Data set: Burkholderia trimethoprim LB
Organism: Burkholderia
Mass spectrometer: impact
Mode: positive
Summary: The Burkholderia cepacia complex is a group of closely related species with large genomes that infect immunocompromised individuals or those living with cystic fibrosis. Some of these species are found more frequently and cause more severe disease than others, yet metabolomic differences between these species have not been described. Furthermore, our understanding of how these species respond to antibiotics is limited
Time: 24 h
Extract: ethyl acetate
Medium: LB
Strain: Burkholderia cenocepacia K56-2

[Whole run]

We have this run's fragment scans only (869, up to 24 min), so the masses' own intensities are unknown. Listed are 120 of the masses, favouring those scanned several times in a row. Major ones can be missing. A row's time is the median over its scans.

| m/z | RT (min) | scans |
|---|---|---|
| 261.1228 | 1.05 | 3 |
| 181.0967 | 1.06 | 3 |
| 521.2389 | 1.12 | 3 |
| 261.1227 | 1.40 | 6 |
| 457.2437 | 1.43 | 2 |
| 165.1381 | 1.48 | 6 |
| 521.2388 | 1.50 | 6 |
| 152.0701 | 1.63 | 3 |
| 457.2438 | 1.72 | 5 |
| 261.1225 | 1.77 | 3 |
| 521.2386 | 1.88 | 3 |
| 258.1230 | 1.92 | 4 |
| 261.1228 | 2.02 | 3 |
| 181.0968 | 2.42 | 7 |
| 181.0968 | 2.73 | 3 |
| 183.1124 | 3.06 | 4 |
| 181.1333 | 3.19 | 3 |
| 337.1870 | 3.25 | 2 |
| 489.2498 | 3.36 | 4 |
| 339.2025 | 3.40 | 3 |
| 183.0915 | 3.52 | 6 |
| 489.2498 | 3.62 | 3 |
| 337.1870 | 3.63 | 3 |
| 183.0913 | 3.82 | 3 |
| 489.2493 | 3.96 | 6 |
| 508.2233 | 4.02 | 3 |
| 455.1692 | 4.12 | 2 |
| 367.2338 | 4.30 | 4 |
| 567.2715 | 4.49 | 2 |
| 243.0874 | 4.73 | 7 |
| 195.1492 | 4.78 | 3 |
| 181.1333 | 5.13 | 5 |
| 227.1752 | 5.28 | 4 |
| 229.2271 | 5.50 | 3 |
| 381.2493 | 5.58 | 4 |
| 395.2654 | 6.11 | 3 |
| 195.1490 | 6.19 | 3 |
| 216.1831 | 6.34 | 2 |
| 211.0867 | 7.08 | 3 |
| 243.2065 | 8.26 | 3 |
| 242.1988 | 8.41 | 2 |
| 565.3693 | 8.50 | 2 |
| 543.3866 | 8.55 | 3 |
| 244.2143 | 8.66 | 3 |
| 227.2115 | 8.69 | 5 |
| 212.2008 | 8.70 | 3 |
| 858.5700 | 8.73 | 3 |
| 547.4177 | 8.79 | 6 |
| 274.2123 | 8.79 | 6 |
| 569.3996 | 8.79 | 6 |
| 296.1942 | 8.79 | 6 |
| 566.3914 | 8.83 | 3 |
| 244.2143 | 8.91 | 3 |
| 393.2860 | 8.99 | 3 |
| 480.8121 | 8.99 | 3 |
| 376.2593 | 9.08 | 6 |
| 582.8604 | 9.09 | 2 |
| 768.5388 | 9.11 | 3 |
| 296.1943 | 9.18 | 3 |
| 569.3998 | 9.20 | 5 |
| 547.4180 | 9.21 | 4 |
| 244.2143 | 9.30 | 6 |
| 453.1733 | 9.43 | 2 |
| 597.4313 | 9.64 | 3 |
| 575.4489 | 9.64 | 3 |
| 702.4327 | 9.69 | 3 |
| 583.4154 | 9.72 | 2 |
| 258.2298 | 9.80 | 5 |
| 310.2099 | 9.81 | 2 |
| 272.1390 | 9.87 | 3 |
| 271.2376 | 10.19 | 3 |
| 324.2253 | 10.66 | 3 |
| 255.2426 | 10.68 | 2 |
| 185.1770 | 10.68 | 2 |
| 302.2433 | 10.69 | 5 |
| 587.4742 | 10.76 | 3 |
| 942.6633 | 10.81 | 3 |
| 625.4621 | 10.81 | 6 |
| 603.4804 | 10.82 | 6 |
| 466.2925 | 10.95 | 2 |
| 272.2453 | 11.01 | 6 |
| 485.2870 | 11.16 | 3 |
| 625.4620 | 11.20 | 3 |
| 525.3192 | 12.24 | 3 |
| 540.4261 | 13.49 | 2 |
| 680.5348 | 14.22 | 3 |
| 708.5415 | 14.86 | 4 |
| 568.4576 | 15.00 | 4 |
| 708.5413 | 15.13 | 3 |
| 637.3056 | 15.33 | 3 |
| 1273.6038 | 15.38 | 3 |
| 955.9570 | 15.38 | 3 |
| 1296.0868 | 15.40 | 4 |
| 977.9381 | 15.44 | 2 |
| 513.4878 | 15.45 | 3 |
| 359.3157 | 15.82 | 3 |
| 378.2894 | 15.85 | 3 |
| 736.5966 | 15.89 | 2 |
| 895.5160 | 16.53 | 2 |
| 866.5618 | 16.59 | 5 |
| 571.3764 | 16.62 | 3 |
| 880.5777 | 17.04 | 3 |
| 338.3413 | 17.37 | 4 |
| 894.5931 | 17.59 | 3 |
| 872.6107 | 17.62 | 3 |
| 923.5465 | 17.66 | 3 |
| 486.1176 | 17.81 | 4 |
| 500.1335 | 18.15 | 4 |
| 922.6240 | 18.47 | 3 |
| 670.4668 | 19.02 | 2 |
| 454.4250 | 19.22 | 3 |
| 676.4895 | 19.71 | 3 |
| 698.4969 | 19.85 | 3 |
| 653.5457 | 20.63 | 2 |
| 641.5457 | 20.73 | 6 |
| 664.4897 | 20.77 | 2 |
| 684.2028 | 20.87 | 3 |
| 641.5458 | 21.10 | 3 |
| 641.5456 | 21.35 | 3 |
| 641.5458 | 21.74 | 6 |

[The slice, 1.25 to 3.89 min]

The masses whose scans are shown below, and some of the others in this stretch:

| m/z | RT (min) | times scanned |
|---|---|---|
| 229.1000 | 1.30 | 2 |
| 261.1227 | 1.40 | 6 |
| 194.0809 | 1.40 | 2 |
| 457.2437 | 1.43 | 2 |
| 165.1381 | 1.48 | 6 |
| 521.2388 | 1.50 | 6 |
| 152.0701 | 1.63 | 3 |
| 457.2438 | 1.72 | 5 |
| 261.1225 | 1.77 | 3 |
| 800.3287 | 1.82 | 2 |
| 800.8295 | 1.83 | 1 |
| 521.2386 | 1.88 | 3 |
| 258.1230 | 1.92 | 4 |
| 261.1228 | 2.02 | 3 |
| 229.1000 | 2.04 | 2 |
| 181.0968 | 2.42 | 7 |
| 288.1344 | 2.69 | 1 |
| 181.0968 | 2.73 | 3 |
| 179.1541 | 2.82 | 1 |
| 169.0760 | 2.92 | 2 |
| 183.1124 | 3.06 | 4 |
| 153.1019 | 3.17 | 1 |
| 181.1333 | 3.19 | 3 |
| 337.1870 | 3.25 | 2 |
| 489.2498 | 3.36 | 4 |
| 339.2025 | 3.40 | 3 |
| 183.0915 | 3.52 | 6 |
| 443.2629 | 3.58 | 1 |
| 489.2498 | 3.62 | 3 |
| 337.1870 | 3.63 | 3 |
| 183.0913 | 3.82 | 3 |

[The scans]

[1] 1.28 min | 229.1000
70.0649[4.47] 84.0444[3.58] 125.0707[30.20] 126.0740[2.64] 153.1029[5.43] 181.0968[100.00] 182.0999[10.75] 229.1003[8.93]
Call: Tentatively cyclo(methionylpropyl), CSCCC1NC(=O)C2CCCN2C1=O or a related isomer (C10H16N2O2S, [M+H]+). (p = 0.60).
Fragment ions: 229.1003: C10H17N2O2S+ precursor; 181.0968: C9H13N2O2+ (CH4S lost); 153.1029: C8H13N2O+ (C2H4OS lost); 125.0707: C6H9N2O+; 70.0649: C4H8N+

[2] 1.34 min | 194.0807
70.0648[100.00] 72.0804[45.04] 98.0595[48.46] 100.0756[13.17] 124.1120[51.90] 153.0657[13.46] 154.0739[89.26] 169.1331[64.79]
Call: Best ion formula, uncertain: C10H12NO3+. Another ion of the same compound would help confirm this. Some main peaks are unassigned, so the spectrum may be mixed.

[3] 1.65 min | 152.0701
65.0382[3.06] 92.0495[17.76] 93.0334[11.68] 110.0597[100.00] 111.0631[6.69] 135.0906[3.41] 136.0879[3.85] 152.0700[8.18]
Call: [M+H]+ of C8H9NO2, probably Acetaminophen, CC(=O)Nc1ccc(O)cc1. (p = 0.90).
Ranked candidates for C8H9NO2 [M+H]+: Acetaminophen, CC(=O)Nc1ccc(O)cc1, p=0.90; not listed, p=0.10
Fragment ions: 152.0700: C8H10NO2+ precursor; 110.0597: C6H8NO+ (C2H2O lost); 93.0334: C6H5O+ (piece *c1ccc(O)cc1); 92.0495: C6H6N+ (C2H4O2 lost)

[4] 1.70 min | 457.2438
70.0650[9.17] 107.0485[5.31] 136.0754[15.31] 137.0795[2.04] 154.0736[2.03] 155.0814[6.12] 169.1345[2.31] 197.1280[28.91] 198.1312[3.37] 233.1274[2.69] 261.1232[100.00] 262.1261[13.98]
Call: Tentatively Mabetailiamide, CC(C)C1NC(=O)C2CCCN2C(=O)C(Cc2ccc(O)cc2)NC(=O)C2CCCN2C1=O or a related isomer (C24H32N4O5, [M+H]+). (p = 0.60).
Fragment ions: 261.1232: C14H17N2O3+; 197.1280: C10H17N2O2+; 155.0814: C7H11N2O2+; 136.0754: C8H10NO+; 107.0485: C7H7O+; 70.0650: C4H8N+

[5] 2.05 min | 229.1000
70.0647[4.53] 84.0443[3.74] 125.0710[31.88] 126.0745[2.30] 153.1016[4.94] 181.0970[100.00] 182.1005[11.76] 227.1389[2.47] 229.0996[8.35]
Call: Tentatively cyclo(methionylpropyl), CSCCC1NC(=O)C2CCCN2C1=O or a related isomer (C10H16N2O2S, [M+H]+). (p = 0.60).
Fragment ions: 229.0996: C10H17N2O2S+ precursor; 181.0970: C9H13N2O2+ (CH4S lost); 153.1016: C8H13N2O+ (C2H4OS lost); 125.0710: C6H9N2O+; 70.0647: C4H8N+

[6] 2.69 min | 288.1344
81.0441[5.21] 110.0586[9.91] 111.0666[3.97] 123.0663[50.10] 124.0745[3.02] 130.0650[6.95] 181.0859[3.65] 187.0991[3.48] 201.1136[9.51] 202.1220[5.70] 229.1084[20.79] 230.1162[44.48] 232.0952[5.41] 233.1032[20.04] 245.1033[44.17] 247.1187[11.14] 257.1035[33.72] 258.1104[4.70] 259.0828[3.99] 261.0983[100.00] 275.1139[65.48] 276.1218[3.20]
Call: By mass alone: 130.0650 C9H8N+, 123.0663 C5H7N4+, 81.0441 C4H5N2+.

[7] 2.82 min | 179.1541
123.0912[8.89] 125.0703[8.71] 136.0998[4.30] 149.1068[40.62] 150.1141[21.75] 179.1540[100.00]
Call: Ion C11H19N2+, likely [M+H]+ of C11H18N2; structure open. (p = 0.87).
Ranked candidates for C11H18N2 [M+H]+: 2-butan-2-yl-3,5,6-trimethylpyrazine, CCC(C)c1nc(C)c(C)nc1C, p=0.45; CCC(C)c1cnc(C(C)C)cn1, p=0.10; CCCc1nc(C)c(CC)nc1C (in silico), p=0.04; not listed, p=0.41
Fragment ions: 179.1540: C11H19N2+ precursor; 150.1141: C9H14N2+•; 149.1068: C9H13N2+ (C2H6 lost); 136.0998: C8H12N2+•; 123.0912: C7H11N2+ (C4H8 lost)

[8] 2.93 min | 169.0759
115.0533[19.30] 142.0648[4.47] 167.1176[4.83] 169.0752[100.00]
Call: [M+H]+ of C11H8N2; best candidate, uncertain: Norharman, c1ccc2c(c1)[nH]c1cnccc12. (p = 0.55).
Ranked candidates for C11H8N2 [M+H]+: Norharman, c1ccc2c(c1)[nH]c1cnccc12, p=0.55; 5-Carboline, c1ccc2c(c1)[nH]c1ccncc12, p=0.04; not listed, p=0.41
Fragment ions: 169.0752: C11H9N2+ precursor; 142.0648: C10H8N+ (HCN lost); 115.0533: C9H7+ (C2H2N2 lost)

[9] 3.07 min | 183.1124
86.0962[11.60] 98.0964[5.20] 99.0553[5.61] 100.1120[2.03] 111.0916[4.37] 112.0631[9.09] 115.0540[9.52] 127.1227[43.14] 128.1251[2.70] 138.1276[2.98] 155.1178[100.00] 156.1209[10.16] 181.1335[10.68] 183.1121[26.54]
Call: Ion C9H15N2O2+, likely [M+H]+ of C9H14N2O2; structure open. (p = 0.84).
Fragment ions: 183.1121: C9H15N2O2+ precursor; 155.1178: C8H15N2O+ (CO lost); 127.1227: C7H15N2+ (C2O2 lost); 111.0916: C6H11N2+ (C3H4O2 lost); 99.0553: C4H7N2O+ (C5H8O lost); 98.0964: C6H12N+ (C3H3NO2 lost); 86.0962: C5H12N+ (C4H3NO2 lost)

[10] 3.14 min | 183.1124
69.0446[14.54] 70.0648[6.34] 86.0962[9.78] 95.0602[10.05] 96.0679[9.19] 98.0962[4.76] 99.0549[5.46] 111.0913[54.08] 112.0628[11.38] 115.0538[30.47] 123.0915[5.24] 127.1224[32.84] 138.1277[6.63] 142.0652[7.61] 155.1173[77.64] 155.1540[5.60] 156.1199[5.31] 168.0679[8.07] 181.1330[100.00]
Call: Ion C9H15N2O2+, likely [M+H]+ of C9H14N2O2; structure open. (p = 0.83).
Fragment ions: 155.1173: C8H15N2O+ (CO lost); 127.1224: C7H15N2+ (C2O2 lost); 123.0915: C7H11N2+ (C2H4O2 lost); 111.0913: C6H11N2+ (C3H4O2 lost); 99.0549: C4H7N2O+ (C5H8O lost); 98.0962: C6H12N+ (C3H3NO2 lost); 95.0602: C5H7N2+ (C4H8O2 lost); 86.0962: C5H12N+ (C4H3NO2 lost); 70.0648: C4H8N+; 69.0446: C3H5N2+

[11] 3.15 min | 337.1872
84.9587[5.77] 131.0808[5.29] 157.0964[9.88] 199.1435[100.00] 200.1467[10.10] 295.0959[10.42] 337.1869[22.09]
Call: By mass alone: 131.0808 C5H11N2O2+. Formula candidates: C16H25N4O4+, score 0.21.

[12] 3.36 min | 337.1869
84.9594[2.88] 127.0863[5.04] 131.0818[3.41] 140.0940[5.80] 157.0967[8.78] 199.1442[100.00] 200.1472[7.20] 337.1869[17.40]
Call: By mass alone: 157.0967 C7H13N2O2+, 127.0863 C6H11N2O+. Formula candidates: C16H25N4O4+, score 0.47.

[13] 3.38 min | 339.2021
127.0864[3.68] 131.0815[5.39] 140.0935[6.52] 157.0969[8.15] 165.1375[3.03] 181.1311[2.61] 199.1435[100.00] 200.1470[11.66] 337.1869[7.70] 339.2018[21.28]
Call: Formula candidates: C16H27N4O4+, score 0.63. Top candidate: [M+H]+ of C16H26N4O4. If C16H27N4O4+: fragments: 199.1435 C10H19N2O2+, 157.0969 C7H13N2O2+, 131.0815 C5H11N2O2+.

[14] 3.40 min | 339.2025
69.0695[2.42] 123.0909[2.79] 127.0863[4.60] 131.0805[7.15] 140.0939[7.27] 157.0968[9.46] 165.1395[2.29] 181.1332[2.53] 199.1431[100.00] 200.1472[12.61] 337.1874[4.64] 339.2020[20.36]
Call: Formula candidates: C16H27N4O4+, score 0.67. Top candidate: [M+H]+ of C16H26N4O4. If C16H27N4O4+: assigned ions: 199.1431 C10H19N2O2+, 157.0968 C7H13N2O2+, 131.0805 C5H11N2O2+, 127.0863 C6H11N2O+.

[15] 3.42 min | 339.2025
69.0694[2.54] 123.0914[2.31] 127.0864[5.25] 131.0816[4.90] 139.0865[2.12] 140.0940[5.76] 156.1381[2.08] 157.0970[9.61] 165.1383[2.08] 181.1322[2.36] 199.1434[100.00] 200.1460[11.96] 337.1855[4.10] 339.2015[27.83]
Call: Formula candidates: C16H27N4O4+, score 0.61. Top candidate: [M+H]+ of C16H26N4O4. If C16H27N4O4+: assigned product ions: 199.1434 C10H19N2O2+, 157.0970 C7H13N2O2+, 131.0816 C5H11N2O2+, 127.0864 C6H11N2O+.

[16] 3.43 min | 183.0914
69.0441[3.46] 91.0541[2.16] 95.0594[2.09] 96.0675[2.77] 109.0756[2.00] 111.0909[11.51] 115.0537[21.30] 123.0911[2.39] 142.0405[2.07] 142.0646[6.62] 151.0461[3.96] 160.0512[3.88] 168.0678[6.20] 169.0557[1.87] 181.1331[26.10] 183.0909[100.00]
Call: [M+H]+ of C12H10N2, probably Harman, Cc1nccc2c1[nH]c1ccccc12.

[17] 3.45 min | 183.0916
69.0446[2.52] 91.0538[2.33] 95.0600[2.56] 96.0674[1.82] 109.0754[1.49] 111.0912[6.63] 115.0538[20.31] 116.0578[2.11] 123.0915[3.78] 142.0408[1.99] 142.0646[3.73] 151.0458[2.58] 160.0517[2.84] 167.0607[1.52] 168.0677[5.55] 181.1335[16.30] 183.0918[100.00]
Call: [M+H]+ of C12H10N2, probably Harman, Cc1nccc2c1[nH]c1ccccc12. (p = 0.83).
Ranked candidates for C12H10N2 [M+H]+: Harman, Cc1nccc2c1[nH]c1ccccc12, p=0.83; not listed, p=0.17
Fragment ions: 183.0918: C12H11N2+ precursor; 168.0677: C11H8N2+•; 167.0607: C11H7N2+ (CH4 lost); 142.0646: C10H8N+ (C2H3N lost); 115.0538: C9H7+ (C3H4N2 lost); 95.0600: C5H7N2+ (C7H4 lost); 91.0538: C7H7+ (C5H4N2 lost); 69.0446: C3H5N2+

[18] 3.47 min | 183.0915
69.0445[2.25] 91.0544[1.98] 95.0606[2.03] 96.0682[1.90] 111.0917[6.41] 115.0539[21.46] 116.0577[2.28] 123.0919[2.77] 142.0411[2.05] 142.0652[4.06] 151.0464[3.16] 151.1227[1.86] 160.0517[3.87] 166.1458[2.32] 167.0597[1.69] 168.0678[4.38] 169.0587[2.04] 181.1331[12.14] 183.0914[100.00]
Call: [M+H]+ of C12H10N2, probably Harman, Cc1nccc2c1[nH]c1ccccc12.

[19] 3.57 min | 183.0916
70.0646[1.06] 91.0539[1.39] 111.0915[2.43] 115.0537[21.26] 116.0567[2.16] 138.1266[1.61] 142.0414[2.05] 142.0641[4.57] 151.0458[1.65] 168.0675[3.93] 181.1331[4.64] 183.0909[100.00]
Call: [M+H]+ of C12H10N2, probably Harman, Cc1nccc2c1[nH]c1ccccc12. (p = 0.87).
Ranked candidates for C12H10N2 [M+H]+: Harman, Cc1nccc2c1[nH]c1ccccc12, p=0.87; not listed, p=0.13
Fragment ions: 183.0909: C12H11N2+ precursor; 168.0675: C11H8N2+•; 142.0641: C10H8N+ (C2H3N lost); 115.0537: C9H7+ (C3H4N2 lost); 91.0539: C7H7+ (C5H4N2 lost)

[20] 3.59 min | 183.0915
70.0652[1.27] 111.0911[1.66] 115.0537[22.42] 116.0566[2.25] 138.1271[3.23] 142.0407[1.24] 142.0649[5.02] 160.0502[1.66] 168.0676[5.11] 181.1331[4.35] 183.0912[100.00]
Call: [M+H]+ of C12H10N2, probably Harman, Cc1nccc2c1[nH]c1ccccc12. (p = 0.87). Likely class: Harmala alkaloids.
Ranked candidates for C12H10N2 [M+H]+: Harman, Cc1nccc2c1[nH]c1ccccc12, p=0.87; not listed, p=0.13
Fragment ions: 183.0912: C12H11N2+ precursor; 168.0676: C11H8N2+•; 142.0649: C10H8N+ (C2H3N lost); 115.0537: C9H7+ (C3H4N2 lost)

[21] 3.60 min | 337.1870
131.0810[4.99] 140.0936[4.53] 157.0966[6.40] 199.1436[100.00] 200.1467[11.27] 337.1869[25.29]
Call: Formula candidates: C16H25N4O4+, score 0.35.

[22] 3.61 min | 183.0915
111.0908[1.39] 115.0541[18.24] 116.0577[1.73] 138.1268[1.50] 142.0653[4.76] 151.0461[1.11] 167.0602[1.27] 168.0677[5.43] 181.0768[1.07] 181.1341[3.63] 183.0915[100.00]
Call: [M+H]+ of C12H10N2, probably Harman, Cc1nccc2c1[nH]c1ccccc12. (p = 0.84).
Ranked candidates for C12H10N2 [M+H]+: Harman, Cc1nccc2c1[nH]c1ccccc12, p=0.84; not listed, p=0.16
Fragment ions: 183.0915: C12H11N2+ precursor; 168.0677: C11H8N2+•; 167.0602: C11H7N2+ (CH4 lost); 142.0653: C10H8N+ (C2H3N lost); 115.0541: C9H7+ (C3H4N2 lost)

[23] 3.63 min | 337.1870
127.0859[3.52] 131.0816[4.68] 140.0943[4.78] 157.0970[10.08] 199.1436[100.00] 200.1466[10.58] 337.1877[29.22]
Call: By mass alone: 157.0970 C7H13N2O2+. Formula candidates: C16H25N4O4+, score 0.44.

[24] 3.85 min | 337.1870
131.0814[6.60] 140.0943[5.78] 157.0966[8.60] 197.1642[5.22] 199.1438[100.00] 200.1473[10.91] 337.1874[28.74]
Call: By mass alone: 131.0814 C5H11N2O2+. Formula candidates: C16H25N4O4+, score 0.46.

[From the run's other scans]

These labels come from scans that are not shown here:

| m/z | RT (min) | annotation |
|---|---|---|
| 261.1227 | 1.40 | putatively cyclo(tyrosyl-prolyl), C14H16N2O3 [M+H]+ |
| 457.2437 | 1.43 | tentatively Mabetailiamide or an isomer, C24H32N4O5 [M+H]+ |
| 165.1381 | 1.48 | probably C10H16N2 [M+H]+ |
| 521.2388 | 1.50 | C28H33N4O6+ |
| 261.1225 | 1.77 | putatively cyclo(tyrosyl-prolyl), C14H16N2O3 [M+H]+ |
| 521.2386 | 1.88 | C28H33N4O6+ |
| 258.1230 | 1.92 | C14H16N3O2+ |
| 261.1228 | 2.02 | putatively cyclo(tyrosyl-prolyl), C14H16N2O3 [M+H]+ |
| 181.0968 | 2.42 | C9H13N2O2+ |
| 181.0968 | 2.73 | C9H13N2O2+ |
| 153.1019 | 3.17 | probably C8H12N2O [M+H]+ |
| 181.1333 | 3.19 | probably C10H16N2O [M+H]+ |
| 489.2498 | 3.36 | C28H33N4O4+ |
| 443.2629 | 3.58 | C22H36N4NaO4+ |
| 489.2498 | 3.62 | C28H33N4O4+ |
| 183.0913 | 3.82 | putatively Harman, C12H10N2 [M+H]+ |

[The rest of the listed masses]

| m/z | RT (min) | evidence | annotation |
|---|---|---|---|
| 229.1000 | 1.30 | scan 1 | tentatively cyclo(methionylpropyl) or an isomer, C10H16N2O2S [M+H]+ |
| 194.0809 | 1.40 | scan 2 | tentatively C10H12NO3+ (the spectrum may be mixed) |
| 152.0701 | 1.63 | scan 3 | likely Acetaminophen, C8H9NO2 [M+H]+ |
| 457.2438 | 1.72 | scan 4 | tentatively Mabetailiamide or an isomer, C24H32N4O5 [M+H]+ |
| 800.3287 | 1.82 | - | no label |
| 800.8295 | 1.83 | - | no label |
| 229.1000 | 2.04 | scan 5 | tentatively cyclo(methionylpropyl) or an isomer, C10H16N2O2S [M+H]+ |
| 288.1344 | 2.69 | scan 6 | no label |
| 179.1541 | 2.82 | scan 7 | probably C11H18N2 [M+H]+ |
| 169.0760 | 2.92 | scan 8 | tentatively Norharman, C11H8N2 [M+H]+ |
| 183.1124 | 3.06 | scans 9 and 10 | probably C9H14N2O2 [M+H]+ |
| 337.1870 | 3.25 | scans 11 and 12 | no label |
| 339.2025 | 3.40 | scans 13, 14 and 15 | no label |
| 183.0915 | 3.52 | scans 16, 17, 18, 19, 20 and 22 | likely Harman, C12H10N2 [M+H]+ |
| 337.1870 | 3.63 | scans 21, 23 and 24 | no label |